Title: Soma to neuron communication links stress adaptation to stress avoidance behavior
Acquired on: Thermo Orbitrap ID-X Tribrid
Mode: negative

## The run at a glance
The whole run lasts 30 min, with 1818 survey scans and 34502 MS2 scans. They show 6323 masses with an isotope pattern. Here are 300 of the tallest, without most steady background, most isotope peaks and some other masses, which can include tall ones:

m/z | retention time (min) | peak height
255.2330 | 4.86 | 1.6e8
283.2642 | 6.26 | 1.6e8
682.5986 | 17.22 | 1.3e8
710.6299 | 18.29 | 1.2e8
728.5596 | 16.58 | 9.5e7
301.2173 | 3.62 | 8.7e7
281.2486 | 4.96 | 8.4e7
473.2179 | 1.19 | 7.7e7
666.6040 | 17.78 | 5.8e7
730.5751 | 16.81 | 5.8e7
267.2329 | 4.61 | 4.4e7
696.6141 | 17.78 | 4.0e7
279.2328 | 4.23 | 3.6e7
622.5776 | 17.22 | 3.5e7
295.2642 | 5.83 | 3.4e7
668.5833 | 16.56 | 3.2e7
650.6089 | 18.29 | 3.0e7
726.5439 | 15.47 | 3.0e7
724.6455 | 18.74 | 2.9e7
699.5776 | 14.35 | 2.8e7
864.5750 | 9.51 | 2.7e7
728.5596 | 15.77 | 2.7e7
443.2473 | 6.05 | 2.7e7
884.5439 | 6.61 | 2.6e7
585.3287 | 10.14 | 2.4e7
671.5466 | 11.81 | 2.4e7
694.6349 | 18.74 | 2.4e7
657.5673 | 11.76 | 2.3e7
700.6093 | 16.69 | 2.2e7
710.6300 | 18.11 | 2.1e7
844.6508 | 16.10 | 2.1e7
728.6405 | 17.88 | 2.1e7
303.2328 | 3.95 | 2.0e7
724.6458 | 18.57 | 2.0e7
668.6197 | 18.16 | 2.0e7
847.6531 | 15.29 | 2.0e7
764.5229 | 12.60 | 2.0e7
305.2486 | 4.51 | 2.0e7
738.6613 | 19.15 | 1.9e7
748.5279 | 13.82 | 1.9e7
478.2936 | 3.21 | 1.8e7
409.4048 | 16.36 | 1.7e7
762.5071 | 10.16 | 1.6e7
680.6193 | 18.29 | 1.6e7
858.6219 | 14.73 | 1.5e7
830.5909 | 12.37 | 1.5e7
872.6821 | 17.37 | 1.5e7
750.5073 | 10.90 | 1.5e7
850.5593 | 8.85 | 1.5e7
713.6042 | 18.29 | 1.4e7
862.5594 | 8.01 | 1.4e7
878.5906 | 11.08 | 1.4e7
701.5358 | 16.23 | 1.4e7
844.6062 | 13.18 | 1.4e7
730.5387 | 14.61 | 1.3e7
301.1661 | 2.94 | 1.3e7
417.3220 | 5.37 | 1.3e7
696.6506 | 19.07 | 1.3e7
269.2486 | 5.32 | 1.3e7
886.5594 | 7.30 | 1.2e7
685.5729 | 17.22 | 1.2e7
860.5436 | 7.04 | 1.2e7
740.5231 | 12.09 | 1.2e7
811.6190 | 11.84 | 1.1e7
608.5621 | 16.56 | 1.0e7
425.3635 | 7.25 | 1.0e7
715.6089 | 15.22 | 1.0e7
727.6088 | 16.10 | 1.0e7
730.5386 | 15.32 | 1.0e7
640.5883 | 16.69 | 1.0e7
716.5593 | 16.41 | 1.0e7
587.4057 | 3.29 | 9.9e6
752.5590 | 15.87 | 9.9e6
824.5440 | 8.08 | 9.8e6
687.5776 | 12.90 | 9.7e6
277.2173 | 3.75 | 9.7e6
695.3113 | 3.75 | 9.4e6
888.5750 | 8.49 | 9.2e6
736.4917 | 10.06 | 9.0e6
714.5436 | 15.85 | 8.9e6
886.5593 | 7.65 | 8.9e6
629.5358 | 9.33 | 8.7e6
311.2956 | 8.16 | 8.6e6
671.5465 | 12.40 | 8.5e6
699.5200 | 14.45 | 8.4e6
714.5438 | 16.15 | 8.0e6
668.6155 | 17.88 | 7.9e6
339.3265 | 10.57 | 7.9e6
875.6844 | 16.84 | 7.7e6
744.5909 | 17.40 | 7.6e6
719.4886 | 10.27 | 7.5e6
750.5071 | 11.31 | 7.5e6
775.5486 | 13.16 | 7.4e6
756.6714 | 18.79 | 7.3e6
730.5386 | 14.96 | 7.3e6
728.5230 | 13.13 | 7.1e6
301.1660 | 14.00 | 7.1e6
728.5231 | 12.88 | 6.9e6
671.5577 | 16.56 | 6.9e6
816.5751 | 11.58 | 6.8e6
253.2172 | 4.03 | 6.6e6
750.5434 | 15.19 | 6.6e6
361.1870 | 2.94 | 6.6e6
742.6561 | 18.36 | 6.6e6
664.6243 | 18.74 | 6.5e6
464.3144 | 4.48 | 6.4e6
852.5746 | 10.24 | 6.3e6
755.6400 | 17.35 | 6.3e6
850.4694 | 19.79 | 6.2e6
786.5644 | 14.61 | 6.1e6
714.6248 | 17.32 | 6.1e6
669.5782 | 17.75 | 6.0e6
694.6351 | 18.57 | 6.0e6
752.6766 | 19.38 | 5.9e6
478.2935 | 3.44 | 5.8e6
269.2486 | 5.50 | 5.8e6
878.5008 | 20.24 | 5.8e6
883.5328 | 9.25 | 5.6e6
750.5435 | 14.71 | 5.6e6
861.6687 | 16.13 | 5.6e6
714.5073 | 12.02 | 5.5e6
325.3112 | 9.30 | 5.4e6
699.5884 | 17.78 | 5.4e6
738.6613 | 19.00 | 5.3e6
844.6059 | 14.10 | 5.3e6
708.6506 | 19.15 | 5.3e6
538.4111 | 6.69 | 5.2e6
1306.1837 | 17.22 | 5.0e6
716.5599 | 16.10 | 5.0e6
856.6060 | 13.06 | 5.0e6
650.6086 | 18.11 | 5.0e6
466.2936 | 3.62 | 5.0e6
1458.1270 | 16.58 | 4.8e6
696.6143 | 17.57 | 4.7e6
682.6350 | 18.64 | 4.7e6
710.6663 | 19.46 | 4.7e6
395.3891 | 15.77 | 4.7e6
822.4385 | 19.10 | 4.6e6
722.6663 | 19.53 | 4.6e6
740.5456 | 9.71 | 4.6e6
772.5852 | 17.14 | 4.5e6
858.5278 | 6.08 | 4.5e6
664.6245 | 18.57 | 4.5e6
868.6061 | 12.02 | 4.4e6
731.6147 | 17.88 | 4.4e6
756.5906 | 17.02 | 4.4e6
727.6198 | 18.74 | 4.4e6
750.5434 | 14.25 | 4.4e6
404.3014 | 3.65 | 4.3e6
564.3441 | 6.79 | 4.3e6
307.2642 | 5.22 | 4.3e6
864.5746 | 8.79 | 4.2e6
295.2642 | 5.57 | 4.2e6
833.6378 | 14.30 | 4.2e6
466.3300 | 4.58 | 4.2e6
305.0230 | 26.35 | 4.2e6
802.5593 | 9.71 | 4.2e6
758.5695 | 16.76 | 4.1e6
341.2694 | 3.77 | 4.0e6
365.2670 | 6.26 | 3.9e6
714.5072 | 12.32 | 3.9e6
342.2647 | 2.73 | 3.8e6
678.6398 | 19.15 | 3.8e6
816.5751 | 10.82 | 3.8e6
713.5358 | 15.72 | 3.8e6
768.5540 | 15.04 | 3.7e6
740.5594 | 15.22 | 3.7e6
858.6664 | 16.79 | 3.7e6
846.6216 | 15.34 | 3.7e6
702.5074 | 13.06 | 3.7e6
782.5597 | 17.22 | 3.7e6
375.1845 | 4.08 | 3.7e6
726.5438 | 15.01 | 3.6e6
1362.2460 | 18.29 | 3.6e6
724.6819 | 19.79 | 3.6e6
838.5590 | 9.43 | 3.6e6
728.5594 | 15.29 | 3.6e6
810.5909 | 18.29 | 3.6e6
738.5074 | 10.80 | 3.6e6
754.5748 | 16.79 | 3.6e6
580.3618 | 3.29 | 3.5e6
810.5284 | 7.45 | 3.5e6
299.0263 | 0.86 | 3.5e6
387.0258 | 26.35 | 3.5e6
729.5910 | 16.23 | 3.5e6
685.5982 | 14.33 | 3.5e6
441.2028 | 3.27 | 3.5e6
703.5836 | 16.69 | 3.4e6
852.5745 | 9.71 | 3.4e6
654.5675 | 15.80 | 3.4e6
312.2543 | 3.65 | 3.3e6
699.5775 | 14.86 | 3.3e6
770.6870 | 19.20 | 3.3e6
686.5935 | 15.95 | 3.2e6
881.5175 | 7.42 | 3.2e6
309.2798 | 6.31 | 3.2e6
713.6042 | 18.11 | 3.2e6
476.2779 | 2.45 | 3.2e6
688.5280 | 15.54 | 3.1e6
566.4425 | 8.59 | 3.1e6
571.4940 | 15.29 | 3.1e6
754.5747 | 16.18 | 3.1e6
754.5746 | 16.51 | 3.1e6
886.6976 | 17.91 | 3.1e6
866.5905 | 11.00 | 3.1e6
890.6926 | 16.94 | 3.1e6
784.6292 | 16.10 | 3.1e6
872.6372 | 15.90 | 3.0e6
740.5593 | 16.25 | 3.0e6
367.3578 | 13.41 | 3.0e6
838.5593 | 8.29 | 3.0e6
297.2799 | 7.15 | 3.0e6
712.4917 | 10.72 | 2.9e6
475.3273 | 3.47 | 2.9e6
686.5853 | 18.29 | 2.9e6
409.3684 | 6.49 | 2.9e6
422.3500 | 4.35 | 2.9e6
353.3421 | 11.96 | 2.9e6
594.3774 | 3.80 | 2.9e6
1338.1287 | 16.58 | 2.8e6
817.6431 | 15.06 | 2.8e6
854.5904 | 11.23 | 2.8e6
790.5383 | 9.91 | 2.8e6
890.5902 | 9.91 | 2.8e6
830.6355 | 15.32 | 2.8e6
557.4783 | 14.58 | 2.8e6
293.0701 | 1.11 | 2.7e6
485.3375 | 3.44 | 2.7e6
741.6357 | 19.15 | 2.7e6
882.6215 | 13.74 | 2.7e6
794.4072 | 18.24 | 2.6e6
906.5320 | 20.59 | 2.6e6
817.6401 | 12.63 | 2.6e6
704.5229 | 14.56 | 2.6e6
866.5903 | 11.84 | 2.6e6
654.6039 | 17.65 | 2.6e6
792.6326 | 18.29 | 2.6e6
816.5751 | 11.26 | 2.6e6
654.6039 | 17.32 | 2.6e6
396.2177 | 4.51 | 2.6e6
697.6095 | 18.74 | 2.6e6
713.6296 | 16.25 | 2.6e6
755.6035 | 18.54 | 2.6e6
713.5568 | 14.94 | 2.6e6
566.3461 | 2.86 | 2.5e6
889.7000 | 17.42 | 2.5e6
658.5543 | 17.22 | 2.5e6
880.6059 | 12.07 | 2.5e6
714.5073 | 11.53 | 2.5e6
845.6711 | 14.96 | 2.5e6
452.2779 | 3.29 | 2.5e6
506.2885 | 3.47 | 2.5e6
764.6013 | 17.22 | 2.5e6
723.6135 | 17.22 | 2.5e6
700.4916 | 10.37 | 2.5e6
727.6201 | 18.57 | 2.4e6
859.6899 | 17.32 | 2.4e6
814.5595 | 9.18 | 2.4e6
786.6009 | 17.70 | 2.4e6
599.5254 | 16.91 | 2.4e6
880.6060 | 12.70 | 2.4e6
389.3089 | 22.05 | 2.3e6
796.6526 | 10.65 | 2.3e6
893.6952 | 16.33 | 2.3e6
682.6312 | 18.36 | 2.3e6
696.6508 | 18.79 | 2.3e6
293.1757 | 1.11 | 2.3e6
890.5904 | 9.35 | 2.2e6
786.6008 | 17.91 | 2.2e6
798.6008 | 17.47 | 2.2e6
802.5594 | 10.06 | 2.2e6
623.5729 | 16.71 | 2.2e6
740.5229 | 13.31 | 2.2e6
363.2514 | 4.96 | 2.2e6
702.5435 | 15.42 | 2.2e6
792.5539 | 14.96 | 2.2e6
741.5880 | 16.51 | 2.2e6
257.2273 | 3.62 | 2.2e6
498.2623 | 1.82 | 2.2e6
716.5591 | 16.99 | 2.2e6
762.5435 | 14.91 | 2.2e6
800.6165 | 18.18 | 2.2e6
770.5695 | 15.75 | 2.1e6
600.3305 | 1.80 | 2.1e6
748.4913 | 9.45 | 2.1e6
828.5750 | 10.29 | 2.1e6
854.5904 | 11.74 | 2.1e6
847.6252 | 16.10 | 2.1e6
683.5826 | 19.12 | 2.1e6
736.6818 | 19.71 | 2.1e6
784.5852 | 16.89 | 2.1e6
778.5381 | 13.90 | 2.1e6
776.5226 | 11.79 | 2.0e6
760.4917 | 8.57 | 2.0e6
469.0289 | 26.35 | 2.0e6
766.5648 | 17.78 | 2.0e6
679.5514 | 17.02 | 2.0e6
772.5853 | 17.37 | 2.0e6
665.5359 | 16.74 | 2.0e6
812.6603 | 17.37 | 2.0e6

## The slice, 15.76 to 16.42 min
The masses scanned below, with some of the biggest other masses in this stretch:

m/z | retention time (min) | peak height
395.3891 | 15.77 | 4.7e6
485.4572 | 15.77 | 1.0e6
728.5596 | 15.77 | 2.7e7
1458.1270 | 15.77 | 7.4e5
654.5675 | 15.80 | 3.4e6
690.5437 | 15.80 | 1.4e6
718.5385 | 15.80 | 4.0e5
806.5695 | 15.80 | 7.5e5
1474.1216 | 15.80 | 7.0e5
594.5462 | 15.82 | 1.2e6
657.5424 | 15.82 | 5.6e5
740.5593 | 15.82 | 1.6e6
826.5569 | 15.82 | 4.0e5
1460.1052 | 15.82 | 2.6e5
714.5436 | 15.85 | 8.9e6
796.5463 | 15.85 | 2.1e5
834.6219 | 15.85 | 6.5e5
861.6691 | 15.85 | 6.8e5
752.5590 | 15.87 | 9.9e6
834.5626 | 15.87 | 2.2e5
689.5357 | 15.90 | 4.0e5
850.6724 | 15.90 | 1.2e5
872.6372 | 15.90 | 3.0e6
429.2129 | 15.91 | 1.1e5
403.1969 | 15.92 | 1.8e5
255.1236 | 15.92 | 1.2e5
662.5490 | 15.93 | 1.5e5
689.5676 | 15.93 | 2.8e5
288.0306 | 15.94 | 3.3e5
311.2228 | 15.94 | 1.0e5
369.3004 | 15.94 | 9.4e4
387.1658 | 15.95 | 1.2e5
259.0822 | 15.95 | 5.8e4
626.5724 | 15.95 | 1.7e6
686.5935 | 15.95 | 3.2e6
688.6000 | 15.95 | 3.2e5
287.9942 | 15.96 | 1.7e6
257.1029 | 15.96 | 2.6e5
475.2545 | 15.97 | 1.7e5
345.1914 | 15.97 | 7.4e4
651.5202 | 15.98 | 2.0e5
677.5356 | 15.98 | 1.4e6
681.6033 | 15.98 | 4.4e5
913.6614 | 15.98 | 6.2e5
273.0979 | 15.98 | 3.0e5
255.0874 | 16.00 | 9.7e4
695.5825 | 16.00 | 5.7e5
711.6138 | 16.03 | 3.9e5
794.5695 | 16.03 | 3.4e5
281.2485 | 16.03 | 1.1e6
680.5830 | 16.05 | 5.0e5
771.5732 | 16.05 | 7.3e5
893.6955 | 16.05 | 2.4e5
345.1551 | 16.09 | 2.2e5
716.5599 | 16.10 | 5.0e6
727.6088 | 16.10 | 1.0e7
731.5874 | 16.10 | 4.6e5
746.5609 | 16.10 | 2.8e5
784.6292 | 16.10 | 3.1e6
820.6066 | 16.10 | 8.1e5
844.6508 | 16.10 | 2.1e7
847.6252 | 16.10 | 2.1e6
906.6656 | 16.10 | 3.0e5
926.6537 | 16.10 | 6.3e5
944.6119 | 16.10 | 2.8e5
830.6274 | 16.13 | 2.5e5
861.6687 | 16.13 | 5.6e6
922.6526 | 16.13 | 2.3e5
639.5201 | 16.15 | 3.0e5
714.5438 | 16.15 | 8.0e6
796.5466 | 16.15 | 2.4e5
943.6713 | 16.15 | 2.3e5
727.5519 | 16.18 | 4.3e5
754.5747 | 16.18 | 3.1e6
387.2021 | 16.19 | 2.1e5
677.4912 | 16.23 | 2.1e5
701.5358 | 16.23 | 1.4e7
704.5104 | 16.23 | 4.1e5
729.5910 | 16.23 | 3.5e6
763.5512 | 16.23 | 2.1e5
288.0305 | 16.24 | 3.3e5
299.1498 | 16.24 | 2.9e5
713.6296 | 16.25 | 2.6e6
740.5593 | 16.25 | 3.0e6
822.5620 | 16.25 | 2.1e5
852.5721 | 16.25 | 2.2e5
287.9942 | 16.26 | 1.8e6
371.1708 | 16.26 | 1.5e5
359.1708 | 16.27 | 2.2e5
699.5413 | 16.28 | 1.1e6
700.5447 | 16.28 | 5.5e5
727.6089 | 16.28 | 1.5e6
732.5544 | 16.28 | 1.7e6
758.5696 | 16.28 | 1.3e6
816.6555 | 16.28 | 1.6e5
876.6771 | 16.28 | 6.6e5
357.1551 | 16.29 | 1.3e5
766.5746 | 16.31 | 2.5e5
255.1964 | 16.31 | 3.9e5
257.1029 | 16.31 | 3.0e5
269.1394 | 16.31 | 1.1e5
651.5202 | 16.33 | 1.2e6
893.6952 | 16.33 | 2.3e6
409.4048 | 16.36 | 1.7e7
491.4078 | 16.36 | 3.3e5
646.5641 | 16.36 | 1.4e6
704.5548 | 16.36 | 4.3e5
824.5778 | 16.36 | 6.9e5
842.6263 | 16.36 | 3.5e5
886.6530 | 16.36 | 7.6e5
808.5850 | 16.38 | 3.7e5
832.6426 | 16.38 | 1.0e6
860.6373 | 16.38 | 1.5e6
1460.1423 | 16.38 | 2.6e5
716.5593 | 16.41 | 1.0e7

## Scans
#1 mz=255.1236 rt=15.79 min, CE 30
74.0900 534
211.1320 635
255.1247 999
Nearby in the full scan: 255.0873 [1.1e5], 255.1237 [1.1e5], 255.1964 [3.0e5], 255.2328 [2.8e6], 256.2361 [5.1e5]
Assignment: Composition C13H19O5-; not identified further. This scan alone may not settle the call. The spectrum may be mixed.

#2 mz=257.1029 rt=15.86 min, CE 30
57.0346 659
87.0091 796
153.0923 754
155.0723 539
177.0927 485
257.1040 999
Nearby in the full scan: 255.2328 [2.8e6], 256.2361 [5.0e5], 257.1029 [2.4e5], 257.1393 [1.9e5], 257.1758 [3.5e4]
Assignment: Composition C12H17O6-; not identified further.
Peak formulas, by exact mass:
57.0346 = C3H5O-
87.0091 = C3H3O3- (loss of C9H14O3)
153.0923 = C9H13O2- (loss of C3H4O4)
155.0723 = C8H11O3- (loss of C4H6O3)
177.0927 = C11H13O2- (loss of CH4O4)
257.1040 = precursor

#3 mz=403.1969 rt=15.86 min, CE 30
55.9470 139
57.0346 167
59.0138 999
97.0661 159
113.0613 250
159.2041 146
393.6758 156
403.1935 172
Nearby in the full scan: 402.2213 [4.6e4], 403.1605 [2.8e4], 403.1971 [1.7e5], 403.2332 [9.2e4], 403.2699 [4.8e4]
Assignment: Composition C19H31O9-; not identified further.
Peak formulas, by exact mass:
57.0346 = C3H5O-
59.0138 = C2H3O2-
97.0661 = C6H9O-
113.0613 = C6H9O2-
403.1935 = precursor

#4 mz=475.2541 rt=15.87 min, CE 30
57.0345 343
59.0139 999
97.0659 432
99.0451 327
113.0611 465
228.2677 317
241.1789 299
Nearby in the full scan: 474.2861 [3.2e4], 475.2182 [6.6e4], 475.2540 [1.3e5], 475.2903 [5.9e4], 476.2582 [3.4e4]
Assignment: Composition C23H39O10-; not identified further.
Peak formulas, by exact mass:
57.0345 = C3H5O-
59.0139 = C2H3O2-
97.0659 = C6H9O-
99.0451 = C5H7O2-
113.0611 = C6H9O2-

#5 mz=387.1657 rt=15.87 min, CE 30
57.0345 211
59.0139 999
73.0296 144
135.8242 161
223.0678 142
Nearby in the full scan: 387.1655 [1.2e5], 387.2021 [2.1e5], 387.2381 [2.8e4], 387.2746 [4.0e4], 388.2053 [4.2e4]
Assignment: Composition C18H27O9-; not identified further.
Peak formulas, by exact mass:
57.0345 = C3H5O-
59.0139 = C2H3O2-
73.0296 = C3H5O2-

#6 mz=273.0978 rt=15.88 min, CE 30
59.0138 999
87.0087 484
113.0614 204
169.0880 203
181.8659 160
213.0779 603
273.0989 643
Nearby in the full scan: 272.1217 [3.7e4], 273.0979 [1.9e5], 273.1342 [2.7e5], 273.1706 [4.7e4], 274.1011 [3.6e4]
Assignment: Composition C12H17O7-; not identified further.
Peak formulas, by exact mass:
59.0138 = C2H3O2-
87.0087 = C3H3O3- (loss of C9H14O4)
113.0614 = C6H9O2- (loss of C6H8O5)
169.0880 = C9H13O3- (loss of C3H4O4)
273.0989 = precursor

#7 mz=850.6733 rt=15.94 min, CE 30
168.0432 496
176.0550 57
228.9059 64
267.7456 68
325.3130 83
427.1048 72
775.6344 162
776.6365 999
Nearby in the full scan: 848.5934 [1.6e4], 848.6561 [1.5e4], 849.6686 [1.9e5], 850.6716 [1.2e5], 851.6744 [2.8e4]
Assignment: Best ion formula, uncertain: C46H94N2O9P-. What was isolated is the M+1 isotope of that ion.

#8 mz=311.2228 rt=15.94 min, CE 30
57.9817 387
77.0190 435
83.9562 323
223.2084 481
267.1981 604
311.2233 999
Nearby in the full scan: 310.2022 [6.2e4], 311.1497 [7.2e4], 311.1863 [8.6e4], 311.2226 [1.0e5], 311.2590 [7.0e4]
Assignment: Best ion formula, uncertain: C18H31O4-. The spectrum may be mixed.

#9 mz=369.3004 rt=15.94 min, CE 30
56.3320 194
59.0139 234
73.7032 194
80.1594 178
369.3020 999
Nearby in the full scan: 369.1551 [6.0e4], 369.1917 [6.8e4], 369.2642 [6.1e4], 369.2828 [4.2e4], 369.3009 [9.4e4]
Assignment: Composition C22H41O4-; not identified further. This scan alone may not settle the call. The spectrum may be mixed.

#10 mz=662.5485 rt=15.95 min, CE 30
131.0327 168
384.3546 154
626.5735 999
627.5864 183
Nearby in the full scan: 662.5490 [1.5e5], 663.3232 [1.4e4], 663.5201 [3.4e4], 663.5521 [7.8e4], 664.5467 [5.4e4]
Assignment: Best ion formula, uncertain: C38H77ClNO5-. Another ion of the same compound would help confirm this.
Peak formulas, by exact mass:
626.5735 = C38H76NO5- (loss of HCl)

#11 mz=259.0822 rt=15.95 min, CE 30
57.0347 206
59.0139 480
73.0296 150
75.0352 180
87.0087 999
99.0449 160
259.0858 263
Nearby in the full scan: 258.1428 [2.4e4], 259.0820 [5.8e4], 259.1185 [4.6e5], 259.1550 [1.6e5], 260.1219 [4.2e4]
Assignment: No annotation. The spectrum may be mixed.

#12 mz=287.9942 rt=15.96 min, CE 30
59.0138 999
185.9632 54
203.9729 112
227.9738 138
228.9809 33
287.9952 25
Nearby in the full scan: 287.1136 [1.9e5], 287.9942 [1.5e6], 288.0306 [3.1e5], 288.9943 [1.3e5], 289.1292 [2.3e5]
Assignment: Formula candidates: C8H8N3O5P2-, score 0.64; C6H11NO8PS-, score 0.21. If right, neutral C8H9N3O5P2, [M-H]-. If C8H8N3O5P2-: peaks explained: 227.9738 C6H4N3O3P2-, 203.9729 C4H4N3O3P2-, 59.0138 C2H3O2-. Losses from the precursor: C2H4O2 to 227.9738.

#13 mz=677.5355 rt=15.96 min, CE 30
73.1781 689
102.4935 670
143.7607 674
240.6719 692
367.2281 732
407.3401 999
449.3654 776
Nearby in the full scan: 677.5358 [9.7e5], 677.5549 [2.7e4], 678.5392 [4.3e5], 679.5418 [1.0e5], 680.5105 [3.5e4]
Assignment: Best ion formula, uncertain: C41H73O7-. Much of the strong signal is not assigned to this ion.

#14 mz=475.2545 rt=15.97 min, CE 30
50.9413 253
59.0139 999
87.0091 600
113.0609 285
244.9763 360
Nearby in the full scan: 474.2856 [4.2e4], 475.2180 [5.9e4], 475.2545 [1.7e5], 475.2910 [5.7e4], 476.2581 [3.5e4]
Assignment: Composition C23H39O10-; not identified further. This scan alone may not settle the call.
Peak formulas, by exact mass:
59.0139 = C2H3O2-
87.0091 = C3H3O3-
113.0609 = C6H9O2-

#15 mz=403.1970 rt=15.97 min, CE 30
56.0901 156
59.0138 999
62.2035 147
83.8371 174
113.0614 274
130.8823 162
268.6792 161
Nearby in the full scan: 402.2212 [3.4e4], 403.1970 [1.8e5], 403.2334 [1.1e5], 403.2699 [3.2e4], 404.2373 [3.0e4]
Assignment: Best ion formula, uncertain: C19H31O9-. The spectrum may be mixed.
Peak formulas, by exact mass:
59.0138 = C2H3O2-
113.0614 = C6H9O2-

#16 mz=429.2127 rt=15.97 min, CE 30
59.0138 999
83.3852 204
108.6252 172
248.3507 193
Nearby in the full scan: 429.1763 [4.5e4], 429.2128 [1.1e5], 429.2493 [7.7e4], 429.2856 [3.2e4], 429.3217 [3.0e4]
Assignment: Composition C21H33O9-; not identified further. This scan alone may not settle the call. The spectrum may be mixed.
Peak formulas, by exact mass:
59.0138 = C2H3O2-

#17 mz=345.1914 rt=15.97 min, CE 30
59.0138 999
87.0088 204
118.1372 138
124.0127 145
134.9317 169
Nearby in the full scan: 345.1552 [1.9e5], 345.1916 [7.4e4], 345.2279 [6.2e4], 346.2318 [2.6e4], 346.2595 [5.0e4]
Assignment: Best ion formula, uncertain: C17H29O7-. The spectrum may be mixed.
Peak formulas, by exact mass:
59.0138 = C2H3O2-
87.0088 = C3H3O3-

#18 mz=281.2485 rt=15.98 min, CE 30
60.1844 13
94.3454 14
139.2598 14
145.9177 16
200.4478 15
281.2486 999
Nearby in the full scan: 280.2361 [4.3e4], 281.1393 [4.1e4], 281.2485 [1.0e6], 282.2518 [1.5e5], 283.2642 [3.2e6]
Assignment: Best ion formula, uncertain: C18H33O2-. This scan alone may not settle the call.

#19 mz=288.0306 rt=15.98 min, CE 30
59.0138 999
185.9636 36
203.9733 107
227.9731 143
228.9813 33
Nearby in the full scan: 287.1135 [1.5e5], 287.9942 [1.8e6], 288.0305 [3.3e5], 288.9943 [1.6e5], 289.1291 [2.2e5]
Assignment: Formula candidates: C11H12Cl2N3O2-, score 0.51. If right, neutral C11H13Cl2N3O2, [M-H]-. If C11H12Cl2N3O2-: fragments: 227.9731 C8H4Cl2N3O-, 203.9733 C6H4Cl2N3O-, 59.0138 C2H3O2-. The spectrum may be mixed.

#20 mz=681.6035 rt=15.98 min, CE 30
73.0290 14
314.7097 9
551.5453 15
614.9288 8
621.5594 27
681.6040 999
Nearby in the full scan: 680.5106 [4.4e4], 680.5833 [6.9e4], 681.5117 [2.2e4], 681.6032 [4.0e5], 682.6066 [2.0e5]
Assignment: Reads as inorganic or metal-containing ion.

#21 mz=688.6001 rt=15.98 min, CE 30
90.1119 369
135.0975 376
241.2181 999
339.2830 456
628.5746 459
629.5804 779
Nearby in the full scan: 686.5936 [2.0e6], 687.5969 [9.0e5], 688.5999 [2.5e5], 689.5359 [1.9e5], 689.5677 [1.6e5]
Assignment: Best ion formula, uncertain: C40H80NO7-. What was isolated is the M+2 isotope of that ion.

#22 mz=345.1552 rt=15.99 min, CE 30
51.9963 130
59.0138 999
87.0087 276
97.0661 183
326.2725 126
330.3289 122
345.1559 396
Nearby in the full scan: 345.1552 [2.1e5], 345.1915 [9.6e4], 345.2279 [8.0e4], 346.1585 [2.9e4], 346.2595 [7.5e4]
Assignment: Best ion formula, uncertain: C16H25O8-.
Peak formulas, by exact mass:
51.9963 = C3O-•
59.0138 = C2H3O2-
87.0087 = C3H3O3-
97.0661 = C6H9O-
345.1559 = precursor

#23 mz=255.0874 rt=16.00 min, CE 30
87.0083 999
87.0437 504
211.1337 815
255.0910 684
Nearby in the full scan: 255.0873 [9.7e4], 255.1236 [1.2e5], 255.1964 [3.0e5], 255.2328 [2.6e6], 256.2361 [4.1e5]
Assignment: Best ion formula, uncertain: C12H15O6-. The spectrum may be mixed.

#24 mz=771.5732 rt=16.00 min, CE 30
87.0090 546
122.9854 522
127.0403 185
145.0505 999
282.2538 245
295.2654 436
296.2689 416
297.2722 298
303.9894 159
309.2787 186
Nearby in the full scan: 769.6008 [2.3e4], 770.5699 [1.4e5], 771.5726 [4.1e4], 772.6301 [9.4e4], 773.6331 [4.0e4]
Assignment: Probably PE 38:2, C43H82NO8P, as [M-H]-. What was isolated is the M+1 isotope of that ion.

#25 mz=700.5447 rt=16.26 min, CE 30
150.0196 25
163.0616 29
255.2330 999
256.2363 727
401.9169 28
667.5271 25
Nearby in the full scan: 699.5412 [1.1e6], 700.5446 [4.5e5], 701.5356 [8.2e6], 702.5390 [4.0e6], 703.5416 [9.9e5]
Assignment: Best ion formula, uncertain: C40H75O9-. What was isolated is the M+1 isotope of that ion.

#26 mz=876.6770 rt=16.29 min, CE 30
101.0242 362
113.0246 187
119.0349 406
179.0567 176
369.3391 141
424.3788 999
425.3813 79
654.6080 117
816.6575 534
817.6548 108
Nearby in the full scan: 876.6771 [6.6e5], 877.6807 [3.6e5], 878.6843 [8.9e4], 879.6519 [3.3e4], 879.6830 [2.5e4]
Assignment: Ion C48H94NO12-, likely [M+CH3COO]- of C46H91NO10; structure open.
Peak formulas, by exact mass:
101.0242 = C4H5O3-
113.0246 = C5H5O3-
119.0349 = C4H7O4-
179.0567 = C6H11O6-
369.3391 = C26H43N-•
424.3788 = C26H50NO3-
816.6575 = C46H90NO10- (loss of C2H4O2)

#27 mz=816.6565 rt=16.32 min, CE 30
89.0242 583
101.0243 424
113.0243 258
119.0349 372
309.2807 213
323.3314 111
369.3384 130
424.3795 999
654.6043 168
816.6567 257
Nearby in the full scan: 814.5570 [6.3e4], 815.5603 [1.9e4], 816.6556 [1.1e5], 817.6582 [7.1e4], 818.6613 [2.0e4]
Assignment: Elutes with scan 26, and the two masses fit one molecule, C46H91NO10, as [M+CH3COO]- there and [M-H]- here. [M-H]- of HexCer 40:0;O4, C46H91NO10.
Peak formulas, by exact mass:
89.0242 = C3H5O3-
101.0243 = C4H5O3-
113.0243 = C5H5O3-
119.0349 = C4H7O4-
309.2807 = C20H37O2-
323.3314 = C22H43O-
369.3384 = C23H45O3-
424.3795 = C26H50NO3-
654.6043 = C40H80NO5- (loss of C6H10O5)
816.6567 = precursor

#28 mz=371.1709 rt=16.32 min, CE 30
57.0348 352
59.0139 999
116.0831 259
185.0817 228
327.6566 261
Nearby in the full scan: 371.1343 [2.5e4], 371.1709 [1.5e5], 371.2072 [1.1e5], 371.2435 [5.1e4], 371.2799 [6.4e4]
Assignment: Best ion formula, uncertain: C18H27O8-. The spectrum may be mixed.
Peak formulas, by exact mass:
57.0348 = C3H5O-
59.0139 = C2H3O2-
185.0817 = C9H13O4- (loss of C9H14O4)

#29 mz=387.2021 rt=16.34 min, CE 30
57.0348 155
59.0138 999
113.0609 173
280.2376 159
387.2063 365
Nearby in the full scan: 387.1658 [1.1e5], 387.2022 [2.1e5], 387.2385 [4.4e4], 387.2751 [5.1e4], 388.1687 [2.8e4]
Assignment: Best ion formula, uncertain: C19H31O8-. The spectrum may be mixed.
Peak formulas, by exact mass:
57.0348 = C3H5O-
59.0138 = C2H3O2-
113.0609 = C6H9O2-
387.2063 = precursor

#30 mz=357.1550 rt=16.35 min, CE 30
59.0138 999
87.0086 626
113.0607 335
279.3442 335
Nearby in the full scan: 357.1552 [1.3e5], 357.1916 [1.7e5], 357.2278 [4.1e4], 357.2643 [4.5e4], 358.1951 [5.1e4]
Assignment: Best ion formula, uncertain: C17H25O8-. The spectrum may be mixed.
Peak formulas, by exact mass:
59.0138 = C2H3O2-
87.0086 = C3H3O3-
113.0607 = C6H9O2-

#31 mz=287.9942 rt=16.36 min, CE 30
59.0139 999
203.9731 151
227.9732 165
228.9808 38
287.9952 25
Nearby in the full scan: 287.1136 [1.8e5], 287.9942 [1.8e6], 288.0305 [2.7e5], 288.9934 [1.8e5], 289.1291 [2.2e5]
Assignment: Formula candidates: C8H8N3O5P2-, score 0.68. If right, neutral C8H9N3O5P2, [M-H]-. If C8H8N3O5P2-: peaks explained: 227.9732 C6H4N3O3P2-, 203.9731 C4H4N3O3P2-, 59.0139 C2H3O2-. Losses from the precursor: C2H4O2 to 227.9732.

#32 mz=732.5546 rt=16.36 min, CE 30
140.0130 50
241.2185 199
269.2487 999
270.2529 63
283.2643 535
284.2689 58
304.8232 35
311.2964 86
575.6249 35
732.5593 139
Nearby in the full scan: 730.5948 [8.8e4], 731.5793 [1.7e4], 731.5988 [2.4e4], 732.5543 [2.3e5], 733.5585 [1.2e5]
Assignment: [M-H]- of PE 17:0_18:0, C40H80NO8P (rule-based lipid annotation).
Peak formulas, by exact mass:
269.2487 = C17H33O2-
283.2643 = C18H35O2-
311.2964 = C20H39O2-
732.5593 = precursor

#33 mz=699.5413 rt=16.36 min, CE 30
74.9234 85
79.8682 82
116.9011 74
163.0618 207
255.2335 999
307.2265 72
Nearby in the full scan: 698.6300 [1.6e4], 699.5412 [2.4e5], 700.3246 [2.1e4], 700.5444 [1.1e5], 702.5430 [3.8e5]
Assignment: Best ion formula, uncertain: C40H75O9-. This scan alone may not settle the call.
Peak formulas, by exact mass:
163.0618 = C6H11O5-
255.2335 = C16H31O2-

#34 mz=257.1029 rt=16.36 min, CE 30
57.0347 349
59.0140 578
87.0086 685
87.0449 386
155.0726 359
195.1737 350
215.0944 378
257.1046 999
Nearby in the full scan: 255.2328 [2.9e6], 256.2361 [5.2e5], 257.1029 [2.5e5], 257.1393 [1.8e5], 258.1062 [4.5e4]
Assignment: Best ion formula, uncertain: C12H17O6-. The spectrum may be mixed.
Peak formulas, by exact mass:
57.0347 = C3H5O-
59.0140 = C2H3O2- (loss of C10H14O4)
87.0086 = C3H3O3- (loss of C9H14O3)
87.0449 = C4H7O2- (loss of C8H10O4)
257.1046 = precursor

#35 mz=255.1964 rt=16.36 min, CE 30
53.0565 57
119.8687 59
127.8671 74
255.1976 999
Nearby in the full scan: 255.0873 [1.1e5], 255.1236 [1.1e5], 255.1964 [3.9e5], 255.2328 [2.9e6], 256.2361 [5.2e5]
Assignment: Composition C15H27O3-; not identified further. This scan alone may not settle the call. The spectrum may be mixed.

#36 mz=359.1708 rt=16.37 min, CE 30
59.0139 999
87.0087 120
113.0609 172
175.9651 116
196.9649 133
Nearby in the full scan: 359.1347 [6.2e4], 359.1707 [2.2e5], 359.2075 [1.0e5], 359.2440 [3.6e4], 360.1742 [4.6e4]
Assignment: Best ion formula, uncertain: C17H27O8-.
Peak formulas, by exact mass:
59.0139 = C2H3O2-
87.0087 = C3H3O3-
113.0609 = C6H9O2-

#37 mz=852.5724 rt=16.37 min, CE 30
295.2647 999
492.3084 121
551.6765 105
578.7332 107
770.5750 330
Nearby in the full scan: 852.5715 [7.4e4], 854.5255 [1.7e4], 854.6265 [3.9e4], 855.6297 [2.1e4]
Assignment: Best ion formula, uncertain: C45H84NNaO10P-. Another ion of the same compound would help confirm this.
Peak formulas, by exact mass:
295.2647 = C19H35O2-

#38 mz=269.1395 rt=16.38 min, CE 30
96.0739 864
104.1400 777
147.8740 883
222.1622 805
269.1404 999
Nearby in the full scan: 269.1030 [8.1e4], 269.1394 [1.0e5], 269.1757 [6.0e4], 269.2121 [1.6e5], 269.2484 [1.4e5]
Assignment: Best ion formula, uncertain: C14H21O5-. This scan alone may not settle the call. The spectrum may be mixed.

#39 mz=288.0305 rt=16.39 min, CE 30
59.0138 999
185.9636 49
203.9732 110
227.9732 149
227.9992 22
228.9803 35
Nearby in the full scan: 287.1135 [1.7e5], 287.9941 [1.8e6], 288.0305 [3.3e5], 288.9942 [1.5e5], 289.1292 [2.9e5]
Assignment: Formula candidates: C11H12Cl2N3O2-, score 0.60. If right, neutral C11H13Cl2N3O2, [M-H]-. If C11H12Cl2N3O2-: assigned ions: 227.9732 C8H4Cl2N3O-, 203.9732 C6H4Cl2N3O-, 185.9636 C6H2Cl2N3-, 59.0138 C2H3O2-. The spectrum may be mixed.

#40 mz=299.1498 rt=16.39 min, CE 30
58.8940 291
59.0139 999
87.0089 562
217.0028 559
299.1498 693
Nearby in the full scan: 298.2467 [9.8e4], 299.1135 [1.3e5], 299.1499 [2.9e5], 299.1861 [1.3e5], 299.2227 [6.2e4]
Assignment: Best ion formula, uncertain: C15H23O6-. This scan alone may not settle the call. The spectrum may be mixed.
Peak formulas, by exact mass:
59.0139 = C2H3O2-
87.0089 = C3H3O3-
299.1498 = precursor

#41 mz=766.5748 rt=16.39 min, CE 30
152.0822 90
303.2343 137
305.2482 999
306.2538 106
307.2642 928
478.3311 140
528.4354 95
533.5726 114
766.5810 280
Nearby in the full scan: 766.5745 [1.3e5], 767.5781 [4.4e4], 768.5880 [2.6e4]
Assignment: Best ion formula, uncertain: C44H81NO7P-. Likely class: Glycerophospholipids.
Peak formulas, by exact mass:
305.2482 = C20H33O2-
307.2642 = C20H35O2-
478.3311 = C24H49NO6P-
766.5810 = precursor

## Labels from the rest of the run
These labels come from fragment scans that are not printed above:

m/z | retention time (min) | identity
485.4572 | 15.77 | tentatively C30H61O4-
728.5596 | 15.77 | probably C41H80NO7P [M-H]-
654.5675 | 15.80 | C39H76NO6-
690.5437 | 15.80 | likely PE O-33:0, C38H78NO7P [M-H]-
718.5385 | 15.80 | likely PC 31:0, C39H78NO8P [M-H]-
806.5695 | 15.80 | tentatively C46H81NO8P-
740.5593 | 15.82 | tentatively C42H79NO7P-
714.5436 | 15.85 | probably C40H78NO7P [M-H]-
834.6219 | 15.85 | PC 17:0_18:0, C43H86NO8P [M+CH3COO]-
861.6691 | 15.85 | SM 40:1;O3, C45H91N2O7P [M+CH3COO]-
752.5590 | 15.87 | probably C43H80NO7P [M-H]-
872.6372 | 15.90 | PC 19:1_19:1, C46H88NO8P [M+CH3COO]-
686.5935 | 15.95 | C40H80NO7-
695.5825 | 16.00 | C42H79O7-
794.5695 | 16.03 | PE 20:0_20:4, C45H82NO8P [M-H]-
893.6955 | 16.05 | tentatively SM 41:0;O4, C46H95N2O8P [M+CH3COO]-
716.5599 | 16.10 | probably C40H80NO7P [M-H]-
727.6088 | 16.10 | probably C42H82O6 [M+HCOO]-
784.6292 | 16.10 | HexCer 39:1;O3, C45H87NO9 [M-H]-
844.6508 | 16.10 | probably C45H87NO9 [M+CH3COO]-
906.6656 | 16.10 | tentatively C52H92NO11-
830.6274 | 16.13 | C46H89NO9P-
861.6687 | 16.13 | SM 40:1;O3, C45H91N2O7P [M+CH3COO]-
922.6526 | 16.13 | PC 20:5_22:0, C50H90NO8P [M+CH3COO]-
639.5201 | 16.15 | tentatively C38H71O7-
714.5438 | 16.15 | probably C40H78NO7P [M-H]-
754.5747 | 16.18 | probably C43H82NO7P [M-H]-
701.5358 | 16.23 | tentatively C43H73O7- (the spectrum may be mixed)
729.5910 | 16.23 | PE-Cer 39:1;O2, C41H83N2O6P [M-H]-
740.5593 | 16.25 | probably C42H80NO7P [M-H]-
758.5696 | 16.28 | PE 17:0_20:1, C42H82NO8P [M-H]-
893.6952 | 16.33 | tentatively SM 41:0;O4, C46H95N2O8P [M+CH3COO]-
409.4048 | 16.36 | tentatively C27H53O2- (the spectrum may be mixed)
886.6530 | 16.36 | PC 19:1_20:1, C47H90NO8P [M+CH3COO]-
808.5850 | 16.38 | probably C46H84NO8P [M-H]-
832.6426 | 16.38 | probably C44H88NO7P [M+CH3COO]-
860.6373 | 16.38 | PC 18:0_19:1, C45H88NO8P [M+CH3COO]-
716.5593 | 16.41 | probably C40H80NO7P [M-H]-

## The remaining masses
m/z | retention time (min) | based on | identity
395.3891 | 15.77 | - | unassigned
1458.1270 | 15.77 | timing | probably [2M-H]- of the molecule that gives 728.5596 (C41H80NO7P)
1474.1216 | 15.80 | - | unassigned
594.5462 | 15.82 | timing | probably [M-H]- of the molecule that gives 654.5675 (C37H73NO4)
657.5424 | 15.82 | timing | probably [M+NO3]- of the molecule that gives 654.5675 (C37H73NO4)
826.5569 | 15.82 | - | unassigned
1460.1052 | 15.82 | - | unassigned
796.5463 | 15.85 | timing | probably [M-H+CH3COONa]- of the molecule that gives 714.5436 (C40H78NO7P)
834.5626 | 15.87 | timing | probably [M-H+CH3COONa]- of the molecule that gives 752.5590 (C43H80NO7P)
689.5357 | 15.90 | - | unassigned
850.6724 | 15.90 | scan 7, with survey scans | probably an isotope peak of 849.6686
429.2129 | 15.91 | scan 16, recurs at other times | probably C21H33O9- (the spectrum may be mixed) (perhaps background, or a peak's tail)
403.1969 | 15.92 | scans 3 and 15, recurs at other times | C19H31O9- (perhaps background, or a peak's tail)
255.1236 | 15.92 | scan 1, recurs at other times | probably C13H19O5- (the spectrum may be mixed) (perhaps background, or a peak's tail)
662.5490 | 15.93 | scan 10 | tentatively C38H77ClNO5-, which with 626.5724 and 689.5676 fits [M+Cl]- of C38H77NO5
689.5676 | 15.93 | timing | probably [M+NO3]- of the molecule that gives 662.5490 (tentatively C38H77NO5)
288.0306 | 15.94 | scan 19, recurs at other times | unassigned (perhaps background, or a peak's tail)
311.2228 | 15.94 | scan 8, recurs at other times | tentatively C18H31O4- (the spectrum may be mixed) (perhaps background, or a peak's tail)
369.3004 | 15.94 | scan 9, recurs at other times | probably C22H41O4- (the spectrum may be mixed) (perhaps background, or a peak's tail)
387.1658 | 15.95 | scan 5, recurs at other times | C18H27O9- (perhaps background, or a peak's tail)
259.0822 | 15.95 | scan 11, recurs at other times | unassigned (perhaps background, or a peak's tail)
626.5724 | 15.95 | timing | probably [M-H]- of the molecule that gives 662.5490 (tentatively C38H77NO5)
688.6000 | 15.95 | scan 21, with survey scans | probably an isotope peak of 686.5935
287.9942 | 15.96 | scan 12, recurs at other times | unassigned (perhaps background, or a peak's tail)
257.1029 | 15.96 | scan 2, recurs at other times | C12H17O6- (perhaps background, or a peak's tail)
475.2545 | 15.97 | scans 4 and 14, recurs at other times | C23H39O10- (perhaps background, or a peak's tail)
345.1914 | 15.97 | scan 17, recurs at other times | tentatively C17H29O7- (the spectrum may be mixed) (perhaps background, or a peak's tail)
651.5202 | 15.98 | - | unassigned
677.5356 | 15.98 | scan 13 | tentatively C41H73O7- (the spectrum may be mixed)
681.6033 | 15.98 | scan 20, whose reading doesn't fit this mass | unassigned
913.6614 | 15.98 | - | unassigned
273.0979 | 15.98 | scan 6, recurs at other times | C12H17O7- (perhaps background, or a peak's tail)
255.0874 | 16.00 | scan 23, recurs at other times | tentatively C12H15O6- (the spectrum may be mixed) (perhaps background, or a peak's tail)
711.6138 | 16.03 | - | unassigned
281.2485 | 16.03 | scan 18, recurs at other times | tentatively C18H33O2- (perhaps background, or a peak's tail)
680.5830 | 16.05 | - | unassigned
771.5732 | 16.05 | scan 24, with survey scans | probably an isotope peak of 770.5696
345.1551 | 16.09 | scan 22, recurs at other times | tentatively C16H25O8- (perhaps background, or a peak's tail)
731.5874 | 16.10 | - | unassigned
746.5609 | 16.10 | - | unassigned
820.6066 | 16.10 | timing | probably [M+Cl]- of the molecule that gives 784.6292 (HexCer 39:1;O3)
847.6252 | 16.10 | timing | probably [M+NO3]- of the molecule that gives 784.6292 (HexCer 39:1;O3)
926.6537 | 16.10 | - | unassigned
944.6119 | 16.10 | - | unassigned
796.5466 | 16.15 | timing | probably [M-H+CH3COONa]- of the molecule that gives 714.5438 (C40H78NO7P)
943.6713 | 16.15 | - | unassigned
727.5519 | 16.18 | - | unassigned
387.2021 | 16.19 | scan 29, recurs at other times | tentatively C19H31O8- (the spectrum may be mixed) (perhaps background, or a peak's tail)
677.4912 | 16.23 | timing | probably [M+Cl]- of the molecule that gives 701.5358 (tentatively C41H70O5)
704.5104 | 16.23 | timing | probably [M+NO3]- of the molecule that gives 701.5358 (tentatively C41H70O5)
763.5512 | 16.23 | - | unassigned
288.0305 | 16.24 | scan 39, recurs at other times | unassigned (perhaps background, or a peak's tail)
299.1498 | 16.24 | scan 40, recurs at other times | tentatively C15H23O6- (the spectrum may be mixed) (perhaps background, or a peak's tail)
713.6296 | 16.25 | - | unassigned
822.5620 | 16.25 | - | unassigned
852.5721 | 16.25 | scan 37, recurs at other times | tentatively C45H84NNaO10P- (perhaps background, or a peak's tail)
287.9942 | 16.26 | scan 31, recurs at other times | unassigned (perhaps background, or a peak's tail)
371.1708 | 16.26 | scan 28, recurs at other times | tentatively C18H27O8- (the spectrum may be mixed) (perhaps background, or a peak's tail)
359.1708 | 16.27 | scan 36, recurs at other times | tentatively C17H27O8- (perhaps background, or a peak's tail)
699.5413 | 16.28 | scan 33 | tentatively C40H75O9-
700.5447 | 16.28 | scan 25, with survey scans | probably an isotope peak of 699.5413
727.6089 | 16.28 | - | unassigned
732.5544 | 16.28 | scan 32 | PE 17:0_18:0, C40H80NO8P [M-H]-
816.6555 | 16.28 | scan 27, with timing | probably [M-H]- of the molecule that gives 876.6771 (C46H91NO10)
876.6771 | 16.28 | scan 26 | probably C46H91NO10 [M+CH3COO]-
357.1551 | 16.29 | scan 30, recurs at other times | tentatively C17H25O8- (the spectrum may be mixed) (perhaps background, or a peak's tail)
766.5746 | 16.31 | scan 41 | tentatively C44H81NO7P-
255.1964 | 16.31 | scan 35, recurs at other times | probably C15H27O3- (the spectrum may be mixed) (perhaps background, or a peak's tail)
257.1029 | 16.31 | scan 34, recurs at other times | tentatively C12H17O6- (the spectrum may be mixed) (perhaps background, or a peak's tail)
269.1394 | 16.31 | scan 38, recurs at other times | tentatively C14H21O5- (the spectrum may be mixed) (perhaps background, or a peak's tail)
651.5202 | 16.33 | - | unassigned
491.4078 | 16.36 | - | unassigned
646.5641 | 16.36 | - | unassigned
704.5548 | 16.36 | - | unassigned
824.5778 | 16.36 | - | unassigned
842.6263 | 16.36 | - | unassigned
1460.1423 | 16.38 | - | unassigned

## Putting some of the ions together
- At 15.77 min, 2 masses probably come from one molecule, C41H80NO7P: 728.5596 [M-H]- and 1458.1270 [2M-H]-.
- At 15.80 min, 3 masses probably come from one molecule, C37H73NO4: 654.5675 [M+CH3COO]-, 594.5462 [M-H]- and 657.5424 [M+NO3]-.
- At 15.85 min, 2 masses probably come from one molecule, C40H78NO7P: 714.5436 [M-H]- and 796.5463 [M-H+CH3COONa]-.
- At 15.87 min, 2 masses probably come from one molecule, C43H80NO7P: 752.5590 [M-H]- and 834.5626 [M-H+CH3COONa]-.
- At 15.93 min, 3 masses probably come from one molecule, C38H77NO5: 662.5490 [M+Cl]-, 626.5724 [M-H]- and 689.5676 [M+NO3]-.
- At 16.10 min, 3 masses probably come from one molecule, HexCer 39:1;O3 (C45H87NO9): 784.6292 [M-H]-, 820.6066 [M+Cl]- and 847.6252 [M+NO3]-.
- At 16.15 min, 2 masses probably come from one molecule, C40H78NO7P: 714.5438 [M-H]- and 796.5466 [M-H+CH3COONa]-.
- At 16.23 min, 3 masses probably come from one molecule, C41H70O5: 701.5358 [M+CH3COO]-, 677.4912 [M+Cl]- and 704.5104 [M+NO3]-.
- At 16.28 min, 2 masses probably come from one molecule, C46H91NO10: 876.6771 [M+CH3COO]- and 816.6555 [M-H]-.